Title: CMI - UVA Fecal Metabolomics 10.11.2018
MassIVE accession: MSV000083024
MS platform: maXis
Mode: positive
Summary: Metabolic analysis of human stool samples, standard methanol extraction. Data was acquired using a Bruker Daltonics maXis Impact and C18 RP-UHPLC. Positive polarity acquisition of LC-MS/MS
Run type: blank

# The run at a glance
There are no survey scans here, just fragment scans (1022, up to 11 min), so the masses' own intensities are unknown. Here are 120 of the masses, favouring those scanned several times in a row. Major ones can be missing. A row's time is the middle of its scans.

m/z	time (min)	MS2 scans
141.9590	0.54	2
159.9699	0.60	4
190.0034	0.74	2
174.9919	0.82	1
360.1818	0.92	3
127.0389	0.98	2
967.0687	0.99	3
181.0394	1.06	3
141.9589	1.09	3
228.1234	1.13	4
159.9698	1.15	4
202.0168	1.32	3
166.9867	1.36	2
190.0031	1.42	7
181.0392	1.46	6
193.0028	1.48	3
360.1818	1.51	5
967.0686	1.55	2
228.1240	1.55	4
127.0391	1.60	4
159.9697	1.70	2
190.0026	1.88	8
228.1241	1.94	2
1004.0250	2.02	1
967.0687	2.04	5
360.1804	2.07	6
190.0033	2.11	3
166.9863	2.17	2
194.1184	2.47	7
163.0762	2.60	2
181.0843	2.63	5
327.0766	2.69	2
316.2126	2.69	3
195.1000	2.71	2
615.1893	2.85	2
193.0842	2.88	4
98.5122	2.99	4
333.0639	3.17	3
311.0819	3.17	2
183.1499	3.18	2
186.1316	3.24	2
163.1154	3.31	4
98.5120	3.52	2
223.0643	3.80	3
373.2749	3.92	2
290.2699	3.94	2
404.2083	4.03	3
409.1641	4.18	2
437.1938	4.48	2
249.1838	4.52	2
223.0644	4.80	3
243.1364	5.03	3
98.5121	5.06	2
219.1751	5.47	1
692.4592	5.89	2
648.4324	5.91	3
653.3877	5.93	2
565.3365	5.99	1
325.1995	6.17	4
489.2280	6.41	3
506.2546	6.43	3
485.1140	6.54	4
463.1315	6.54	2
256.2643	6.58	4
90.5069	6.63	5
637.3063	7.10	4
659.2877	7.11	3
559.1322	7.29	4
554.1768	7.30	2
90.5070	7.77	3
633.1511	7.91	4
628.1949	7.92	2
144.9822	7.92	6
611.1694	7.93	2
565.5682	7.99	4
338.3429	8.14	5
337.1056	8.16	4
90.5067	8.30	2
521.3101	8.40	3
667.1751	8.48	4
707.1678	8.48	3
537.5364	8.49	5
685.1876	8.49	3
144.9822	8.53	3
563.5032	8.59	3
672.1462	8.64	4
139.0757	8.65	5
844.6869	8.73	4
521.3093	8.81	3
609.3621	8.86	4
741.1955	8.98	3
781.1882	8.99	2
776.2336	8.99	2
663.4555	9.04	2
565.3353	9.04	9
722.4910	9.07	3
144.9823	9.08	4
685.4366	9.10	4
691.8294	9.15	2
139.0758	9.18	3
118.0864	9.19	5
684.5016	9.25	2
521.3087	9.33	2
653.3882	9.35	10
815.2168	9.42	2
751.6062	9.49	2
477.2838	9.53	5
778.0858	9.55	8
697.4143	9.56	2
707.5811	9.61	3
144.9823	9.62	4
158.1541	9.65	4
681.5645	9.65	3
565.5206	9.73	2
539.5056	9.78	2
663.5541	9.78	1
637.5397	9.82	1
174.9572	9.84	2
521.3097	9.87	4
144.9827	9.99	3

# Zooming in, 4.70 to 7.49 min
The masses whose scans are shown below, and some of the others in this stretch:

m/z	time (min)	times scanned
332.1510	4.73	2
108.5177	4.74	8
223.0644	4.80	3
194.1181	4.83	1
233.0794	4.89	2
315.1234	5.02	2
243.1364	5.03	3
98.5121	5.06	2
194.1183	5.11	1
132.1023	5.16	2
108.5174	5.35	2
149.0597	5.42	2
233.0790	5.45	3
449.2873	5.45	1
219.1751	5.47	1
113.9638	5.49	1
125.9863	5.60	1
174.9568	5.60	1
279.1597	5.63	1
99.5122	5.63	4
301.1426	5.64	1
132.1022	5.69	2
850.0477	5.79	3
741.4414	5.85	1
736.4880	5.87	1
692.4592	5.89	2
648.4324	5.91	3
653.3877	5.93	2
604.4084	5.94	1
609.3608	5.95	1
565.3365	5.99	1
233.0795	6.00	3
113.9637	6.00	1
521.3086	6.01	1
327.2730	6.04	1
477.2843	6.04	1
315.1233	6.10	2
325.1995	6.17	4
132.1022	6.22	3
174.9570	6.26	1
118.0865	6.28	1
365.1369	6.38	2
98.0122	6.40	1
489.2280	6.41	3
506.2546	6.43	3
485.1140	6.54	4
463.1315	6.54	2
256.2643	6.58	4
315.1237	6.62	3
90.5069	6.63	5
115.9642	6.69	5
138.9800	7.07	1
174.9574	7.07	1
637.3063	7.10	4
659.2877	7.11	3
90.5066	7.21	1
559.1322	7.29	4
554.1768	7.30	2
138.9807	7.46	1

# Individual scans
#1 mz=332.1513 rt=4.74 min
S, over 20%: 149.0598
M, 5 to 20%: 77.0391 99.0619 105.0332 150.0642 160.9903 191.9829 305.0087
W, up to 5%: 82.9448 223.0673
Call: C18H18O5, seen as [M+NH4]+; assigned to Diethylene glycol dibenzoate, O=C(OCCOCCOC(=O)c1ccccc1)c1ccccc1. This scan alone may not settle the call. (p = 0.91).
Annotated peaks: 149.0598 = C9H9O2+ (*CCOC(=O)c1ccccc1) | 105.0332 = C7H5O+ benzoyl | 77.0391 = C6H5+ phenyl
Structure candidates for C18H18O5 [M+NH4]+, most likely first: Diethylene glycol dibenzoate, O=C(OCCOCCOC(=O)c1ccccc1)c1ccccc1, p=91% | something else, p=9%

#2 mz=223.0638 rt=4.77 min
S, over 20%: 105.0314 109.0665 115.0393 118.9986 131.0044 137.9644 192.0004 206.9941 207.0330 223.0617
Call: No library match. No confident formula. Fragments with one fitting formula: 115.0393 C5H7O3+.

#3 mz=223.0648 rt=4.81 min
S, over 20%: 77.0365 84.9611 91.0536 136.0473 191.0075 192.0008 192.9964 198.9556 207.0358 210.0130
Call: Tentative composition C9H19S3+. This scan alone may not settle the call. Much of the strong signal is not assigned to this ion.

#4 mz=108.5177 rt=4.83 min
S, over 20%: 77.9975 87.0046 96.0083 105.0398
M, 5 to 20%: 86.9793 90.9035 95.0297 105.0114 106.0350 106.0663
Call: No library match. No confident formula.

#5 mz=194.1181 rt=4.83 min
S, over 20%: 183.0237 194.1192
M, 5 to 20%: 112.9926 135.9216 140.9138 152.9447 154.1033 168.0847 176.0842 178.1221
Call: Tentative composition C11H16NO2+.

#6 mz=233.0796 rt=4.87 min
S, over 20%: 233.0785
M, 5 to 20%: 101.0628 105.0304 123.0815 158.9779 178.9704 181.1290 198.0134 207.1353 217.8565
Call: Tentative composition C11H14NaO4+. This scan alone may not settle the call.

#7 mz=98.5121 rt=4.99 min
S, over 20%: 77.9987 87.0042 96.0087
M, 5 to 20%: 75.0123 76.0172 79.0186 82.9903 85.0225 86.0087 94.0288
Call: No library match. No confident formula.

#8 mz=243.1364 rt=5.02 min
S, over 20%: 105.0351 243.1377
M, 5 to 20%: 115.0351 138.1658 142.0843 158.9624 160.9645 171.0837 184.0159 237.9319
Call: Tentative composition C14H20NaO2+. This ion alone may not settle the call. Much of the strong signal is not assigned to this ion.

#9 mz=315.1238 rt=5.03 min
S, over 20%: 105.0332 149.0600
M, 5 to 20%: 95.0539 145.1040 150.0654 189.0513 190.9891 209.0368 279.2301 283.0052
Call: Likely Diethylene glycol dibenzoate, O=C(OCCOCCOC(=O)c1ccccc1)c1ccccc1 (C18H18O5, [M+H]+). This scan alone may not settle the call. (p = 0.82).
Annotated peaks: 149.0600 = C9H9O2+ (*CCOC(=O)c1ccccc1) | 105.0332 = C7H5O+ benzoyl
Structure candidates for C18H18O5 [M+H]+, most likely first: Diethylene glycol dibenzoate, O=C(OCCOCCOC(=O)c1ccccc1)c1ccccc1, p=82% | something else, p=18%

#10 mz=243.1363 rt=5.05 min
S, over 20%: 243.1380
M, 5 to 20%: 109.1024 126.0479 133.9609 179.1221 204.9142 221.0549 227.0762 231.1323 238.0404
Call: Tentative composition C14H20NaO2+. This ion alone may not settle the call.

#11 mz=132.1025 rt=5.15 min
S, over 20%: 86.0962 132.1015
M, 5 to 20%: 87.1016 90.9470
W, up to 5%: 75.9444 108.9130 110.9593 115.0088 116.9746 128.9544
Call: [M+H]+ of C6H13NO2; a weak lead is Leucine, CC(C)CC(N)C(=O)O or something close to it. (p = 0.57). Likely class: Carboxylic acids and derivatives. This scan alone may not settle the call.
Annotated peaks: 132.1015 = C6H14NO2+ precursor | 86.0962 = C5H12N+

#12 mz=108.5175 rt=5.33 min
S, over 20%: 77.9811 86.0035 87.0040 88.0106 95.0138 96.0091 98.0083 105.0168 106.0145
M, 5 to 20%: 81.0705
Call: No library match. No confident formula.

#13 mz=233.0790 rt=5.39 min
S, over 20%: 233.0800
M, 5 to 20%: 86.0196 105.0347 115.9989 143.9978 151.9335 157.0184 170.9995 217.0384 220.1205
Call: Tentative composition C11H14NaO4+. This scan alone may not settle the call.

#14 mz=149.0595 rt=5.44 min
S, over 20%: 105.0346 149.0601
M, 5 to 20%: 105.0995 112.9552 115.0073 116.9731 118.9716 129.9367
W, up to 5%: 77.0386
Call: Tentatively Cinnamic acid, O=C(O)C=Cc1ccccc1 (C9H8O2, [M+H]+).

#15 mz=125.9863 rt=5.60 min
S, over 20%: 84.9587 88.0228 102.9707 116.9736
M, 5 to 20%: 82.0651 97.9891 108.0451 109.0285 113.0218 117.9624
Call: Likely inorganic or metal-containing ion. This scan alone may not settle the call. (p = 0.65)

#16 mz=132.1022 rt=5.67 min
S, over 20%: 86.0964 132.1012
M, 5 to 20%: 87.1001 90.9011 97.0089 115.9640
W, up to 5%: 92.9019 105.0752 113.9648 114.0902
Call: [M+H]+ of C6H13NO2; a weak lead is Leucine, CC(C)CC(N)C(=O)O or something close to it. (p = 0.52). Likely class: Carboxylic acids and derivatives.
Annotated peaks: 132.1012 = C6H14NO2+ precursor | 86.0964 = C5H12N+

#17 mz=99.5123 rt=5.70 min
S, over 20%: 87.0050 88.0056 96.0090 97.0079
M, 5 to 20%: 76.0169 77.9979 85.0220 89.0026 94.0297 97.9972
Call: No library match. No confident formula.

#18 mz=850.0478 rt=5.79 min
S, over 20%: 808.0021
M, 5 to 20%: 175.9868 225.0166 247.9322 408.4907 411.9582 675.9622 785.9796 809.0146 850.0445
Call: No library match. No confident formula. Precursor loses C3H6 to 808.0021.

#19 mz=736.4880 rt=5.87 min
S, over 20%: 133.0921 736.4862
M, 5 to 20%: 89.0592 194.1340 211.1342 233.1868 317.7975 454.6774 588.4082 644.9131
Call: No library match. No confident formula. Fragments with one fitting formula: 89.0592 C4H9O2+.

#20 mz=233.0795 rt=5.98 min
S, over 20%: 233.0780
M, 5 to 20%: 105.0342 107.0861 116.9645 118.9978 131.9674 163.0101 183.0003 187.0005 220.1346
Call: Tentative composition C11H14NaO4+. This scan alone may not settle the call.

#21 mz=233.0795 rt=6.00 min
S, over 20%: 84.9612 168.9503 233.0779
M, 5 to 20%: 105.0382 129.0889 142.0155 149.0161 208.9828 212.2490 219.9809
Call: Tentative composition C11H14NaO4+. This scan alone may not settle the call. Much of the strong signal is not assigned to this ion.

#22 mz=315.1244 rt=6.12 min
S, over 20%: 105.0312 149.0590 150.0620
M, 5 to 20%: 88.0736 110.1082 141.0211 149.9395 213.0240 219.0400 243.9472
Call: C18H19O5+; most likely C18H18O5 as [M+H]+. No structure assigned. Much of the strong signal is not assigned to this ion.

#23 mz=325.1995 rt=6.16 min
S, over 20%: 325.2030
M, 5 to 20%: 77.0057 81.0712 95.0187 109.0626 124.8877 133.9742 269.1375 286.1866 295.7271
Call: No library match. No confident formula. Precursor loses C4H8 to 269.1375. Fragments with one fitting formula: 81.0712 C6H9+.

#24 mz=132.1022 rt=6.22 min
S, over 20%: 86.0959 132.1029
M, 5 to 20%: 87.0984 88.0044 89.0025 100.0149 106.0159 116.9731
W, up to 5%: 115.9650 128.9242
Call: C6H14NO2+; most likely C6H13NO2 as [M+H]+. No structure assigned. (p = 0.93). Likely class: Carboxylic acids and derivatives. This scan alone may not settle the call.
Annotated peaks: 132.1029 = C6H14NO2+ precursor | 86.0959 = C5H12N+
Structure candidates for C6H13NO2 [M+H]+, most likely first: Leucine, CC(C)CC(N)C(=O)O, p=47% | Isoleucine, CCC(C)C(N)C(=O)O, p=6% | something else, p=47%

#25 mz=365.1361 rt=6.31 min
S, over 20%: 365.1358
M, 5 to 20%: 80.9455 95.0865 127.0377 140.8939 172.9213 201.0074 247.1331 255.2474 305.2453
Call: Tentative composition C20H22NaO5+. This scan alone may not settle the call.

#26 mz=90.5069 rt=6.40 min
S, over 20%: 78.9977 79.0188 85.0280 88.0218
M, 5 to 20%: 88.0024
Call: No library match. No confident formula.

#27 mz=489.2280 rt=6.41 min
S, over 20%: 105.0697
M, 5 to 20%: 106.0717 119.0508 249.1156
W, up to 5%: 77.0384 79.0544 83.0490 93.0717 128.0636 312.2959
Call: Tentative composition C30H33O6+. This ion alone may not settle the call. (p = 0.81).
Annotated peaks: 105.0697 = C8H9+

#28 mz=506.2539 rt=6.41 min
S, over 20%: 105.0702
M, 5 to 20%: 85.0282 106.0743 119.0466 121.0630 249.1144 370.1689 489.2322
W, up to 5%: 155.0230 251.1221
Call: C30H36NO6+; most likely C30H32O6 as [M+NH4]+. No structure assigned. This scan alone may not settle the call. (p = 0.76).
Annotated peaks: 249.1144 = C14H17O4+ | 105.0702 = C8H9+ | 85.0282 = C4H5O2+
Structure candidates for C30H32O6 [M+NH4]+, most likely first: Cc1ccc(C2OCC(C3OC(c4ccc(C)cc4)OC4COC(c5ccc(C)cc5)OC43)O2)cc1, p=14% | something else, p=86%

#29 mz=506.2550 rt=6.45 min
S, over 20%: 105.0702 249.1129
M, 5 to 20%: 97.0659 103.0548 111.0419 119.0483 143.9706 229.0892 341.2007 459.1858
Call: C30H36NO6+; most likely C30H32O6 as [M+NH4]+. No structure assigned. This scan alone may not settle the call. (p = 0.76).
Annotated peaks: 341.2007 = C21H27NO3+• | 249.1129 = C14H17O4+ | 229.0892 = C17H11N+• | 119.0483 = C8H7O+ | 105.0702 = C8H9+ | 103.0548 = C8H7+ | 97.0659 = C6H9O+
Structure candidates for C30H32O6 [M+NH4]+, most likely first: Cc1ccc(C2OCC(C3OC(c4ccc(C)cc4)OC4COC(c5ccc(C)cc5)OC43)O2)cc1, p=14% | something else, p=86%

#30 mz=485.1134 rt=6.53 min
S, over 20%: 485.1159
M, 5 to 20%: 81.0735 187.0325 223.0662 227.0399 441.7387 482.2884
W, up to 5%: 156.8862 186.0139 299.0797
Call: Tentative composition C23H21F3N2NaO3S+. This ion alone may not settle the call.

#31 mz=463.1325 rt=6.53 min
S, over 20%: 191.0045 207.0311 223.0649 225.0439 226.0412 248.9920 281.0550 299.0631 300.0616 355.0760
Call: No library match. No confident formula.

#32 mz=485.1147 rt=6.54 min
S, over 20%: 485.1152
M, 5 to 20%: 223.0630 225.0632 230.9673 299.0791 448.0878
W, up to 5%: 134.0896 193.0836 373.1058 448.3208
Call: Tentative composition C23H21F3N2NaO3S+. This ion alone may not settle the call. (p = 0.52)

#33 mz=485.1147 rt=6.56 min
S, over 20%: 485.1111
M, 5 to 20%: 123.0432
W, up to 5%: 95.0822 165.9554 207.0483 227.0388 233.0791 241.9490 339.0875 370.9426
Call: Tentative composition C23H21F3N2NaO3S+. This ion alone may not settle the call. (p = 0.55).
Annotated peaks: 485.1111 = C23H21F3N2NaO3S+ precursor | 227.0388 = C11H6F2N2Na+ | 165.9554 = C2F3NNaOS+ | 123.0432 = C7H7O2+

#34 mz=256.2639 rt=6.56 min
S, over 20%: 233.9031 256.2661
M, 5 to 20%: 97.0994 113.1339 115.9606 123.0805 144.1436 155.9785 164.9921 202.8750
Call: Tentative composition C16H34NO+.

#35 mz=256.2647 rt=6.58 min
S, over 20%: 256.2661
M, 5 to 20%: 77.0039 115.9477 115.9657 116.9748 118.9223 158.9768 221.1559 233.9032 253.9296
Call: Composition C16H34NO+; not identified further. This scan alone may not settle the call.

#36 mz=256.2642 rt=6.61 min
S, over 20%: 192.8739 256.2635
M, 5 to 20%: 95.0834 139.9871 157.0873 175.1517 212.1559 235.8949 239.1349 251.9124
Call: Tentative composition C16H34NO+. Much of the strong signal is not assigned to this ion.

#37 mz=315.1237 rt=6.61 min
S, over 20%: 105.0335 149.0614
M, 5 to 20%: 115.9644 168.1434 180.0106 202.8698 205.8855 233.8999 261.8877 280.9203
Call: Tentative composition C18H19O5+. Much of the strong signal is not assigned to this ion.

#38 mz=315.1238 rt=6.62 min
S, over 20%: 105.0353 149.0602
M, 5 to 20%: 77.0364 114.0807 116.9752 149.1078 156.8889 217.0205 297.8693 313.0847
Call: Likely Diethylene glycol dibenzoate, O=C(OCCOCCOC(=O)c1ccccc1)c1ccccc1 (C18H18O5, [M+H]+). (p = 0.81).
Annotated peaks: 149.0602 = C9H9O2+ (*CCOC(=O)c1ccccc1)
Structure candidates for C18H18O5 [M+H]+, most likely first: Diethylene glycol dibenzoate, O=C(OCCOCCOC(=O)c1ccccc1)c1ccccc1, p=81% | something else, p=19%

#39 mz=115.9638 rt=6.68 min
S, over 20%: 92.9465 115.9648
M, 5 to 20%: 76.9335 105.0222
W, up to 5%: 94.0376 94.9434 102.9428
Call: Likely inorganic or metal-containing ion. This scan alone may not settle the call. (p = 0.78)

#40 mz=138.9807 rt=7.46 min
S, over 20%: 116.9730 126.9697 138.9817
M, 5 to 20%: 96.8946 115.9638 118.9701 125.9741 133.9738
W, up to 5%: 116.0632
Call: Likely inorganic or metal-containing ion. (p = 0.80)

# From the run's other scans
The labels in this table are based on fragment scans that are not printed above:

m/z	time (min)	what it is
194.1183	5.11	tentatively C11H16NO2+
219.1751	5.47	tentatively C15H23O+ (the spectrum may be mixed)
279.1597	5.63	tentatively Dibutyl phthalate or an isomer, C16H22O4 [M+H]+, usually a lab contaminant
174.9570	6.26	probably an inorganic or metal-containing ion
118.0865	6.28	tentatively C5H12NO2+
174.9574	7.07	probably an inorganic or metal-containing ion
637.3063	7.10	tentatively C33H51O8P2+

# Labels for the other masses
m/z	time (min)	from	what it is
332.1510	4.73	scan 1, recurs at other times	likely Diethylene glycol dibenzoate, C18H18O5 [M+NH4]+, usually a lab contaminant (perhaps background, or a peak's tail)
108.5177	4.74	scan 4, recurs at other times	unlabelled (perhaps background, or a peak's tail)
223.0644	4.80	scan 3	tentatively C9H19S3+ (the spectrum may be mixed)
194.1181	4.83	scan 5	tentatively C11H16NO2+
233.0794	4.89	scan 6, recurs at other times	tentatively C11H14NaO4+ (perhaps background, or a peak's tail)
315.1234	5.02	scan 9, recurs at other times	likely Diethylene glycol dibenzoate, C18H18O5 [M+H]+, usually a lab contaminant (perhaps background, or a peak's tail)
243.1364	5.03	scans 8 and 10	tentatively C14H20NaO2+ (the spectrum may be mixed)
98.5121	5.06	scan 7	unlabelled
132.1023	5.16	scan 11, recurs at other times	tentatively Leucine or an isomer, C6H13NO2 [M+H]+ (perhaps background, or a peak's tail)
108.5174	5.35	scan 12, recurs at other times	unlabelled (perhaps background, or a peak's tail)
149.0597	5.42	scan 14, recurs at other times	tentatively Cinnamic acid, C9H8O2 [M+H]+ (perhaps background, or a peak's tail)
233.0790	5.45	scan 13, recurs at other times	tentatively C11H14NaO4+ (perhaps background, or a peak's tail)
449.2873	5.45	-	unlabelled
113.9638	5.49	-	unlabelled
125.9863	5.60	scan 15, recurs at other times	probably an inorganic or metal-containing ion (perhaps background, or a peak's tail)
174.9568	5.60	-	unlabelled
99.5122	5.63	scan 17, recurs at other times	unlabelled (perhaps background, or a peak's tail)
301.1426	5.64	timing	probably [M+Na]+ of the molecule that gives 279.1597 (tentatively Dibutyl phthalate or an isomer), usually a lab contaminant
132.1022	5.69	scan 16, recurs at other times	tentatively Leucine or an isomer, C6H13NO2 [M+H]+ (perhaps background, or a peak's tail)
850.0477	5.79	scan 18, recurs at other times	unlabelled (perhaps background, or a peak's tail)
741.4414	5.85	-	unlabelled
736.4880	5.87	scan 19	unlabelled
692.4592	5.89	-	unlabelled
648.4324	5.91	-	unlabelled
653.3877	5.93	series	probably a PEG-type polymer or detergent, in a series with steps of C2H4O
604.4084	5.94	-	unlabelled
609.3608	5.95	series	probably a PEG-type polymer or detergent, in a series with steps of C2H4O
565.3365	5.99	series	probably a PEG-type polymer or detergent, in a series with steps of C2H4O
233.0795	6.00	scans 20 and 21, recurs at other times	tentatively C11H14NaO4+ (perhaps background, or a peak's tail)
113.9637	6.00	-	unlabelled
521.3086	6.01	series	probably a PEG-type polymer or detergent, in a series with steps of C2H4O
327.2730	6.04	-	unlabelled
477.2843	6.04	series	probably a PEG-type polymer or detergent, in a series with steps of C2H4O
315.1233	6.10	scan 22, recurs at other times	probably C18H18O5 [M+H]+ (the spectrum may be mixed) (perhaps background, or a peak's tail)
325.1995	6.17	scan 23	unlabelled
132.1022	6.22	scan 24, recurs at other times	probably C6H13NO2 [M+H]+ (perhaps background, or a peak's tail)
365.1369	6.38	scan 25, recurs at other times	tentatively C20H22NaO5+ (perhaps background, or a peak's tail)
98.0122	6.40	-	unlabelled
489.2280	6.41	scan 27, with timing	probably [M+H]+ of the molecule that gives 506.2546 (C30H32O6)
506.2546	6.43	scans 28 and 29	probably C30H32O6 [M+NH4]+
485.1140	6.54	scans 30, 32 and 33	tentatively C23H21F3N2NaO3S+
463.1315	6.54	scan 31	unlabelled
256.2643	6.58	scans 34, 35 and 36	tentatively C16H34NO+
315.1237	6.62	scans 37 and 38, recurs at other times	likely Diethylene glycol dibenzoate, C18H18O5 [M+H]+, usually a lab contaminant (perhaps background, or a peak's tail)
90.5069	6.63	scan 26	unlabelled
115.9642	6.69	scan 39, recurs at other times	probably an inorganic or metal-containing ion (perhaps background, or a peak's tail)
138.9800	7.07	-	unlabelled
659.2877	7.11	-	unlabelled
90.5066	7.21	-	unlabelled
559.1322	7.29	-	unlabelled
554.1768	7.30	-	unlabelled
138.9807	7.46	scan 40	probably an inorganic or metal-containing ion

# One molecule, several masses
- At 5.63 min, 2 masses probably come from one molecule, tentatively Dibutyl phthalate or an isomer (C16H22O4), usually a lab contaminant: 279.1597 [M+H]+ and 301.1426 [M+Na]+.
- At 6.43 min, 2 masses probably come from one molecule, C30H32O6: 506.2546 [M+NH4]+ and 489.2280 [M+H]+.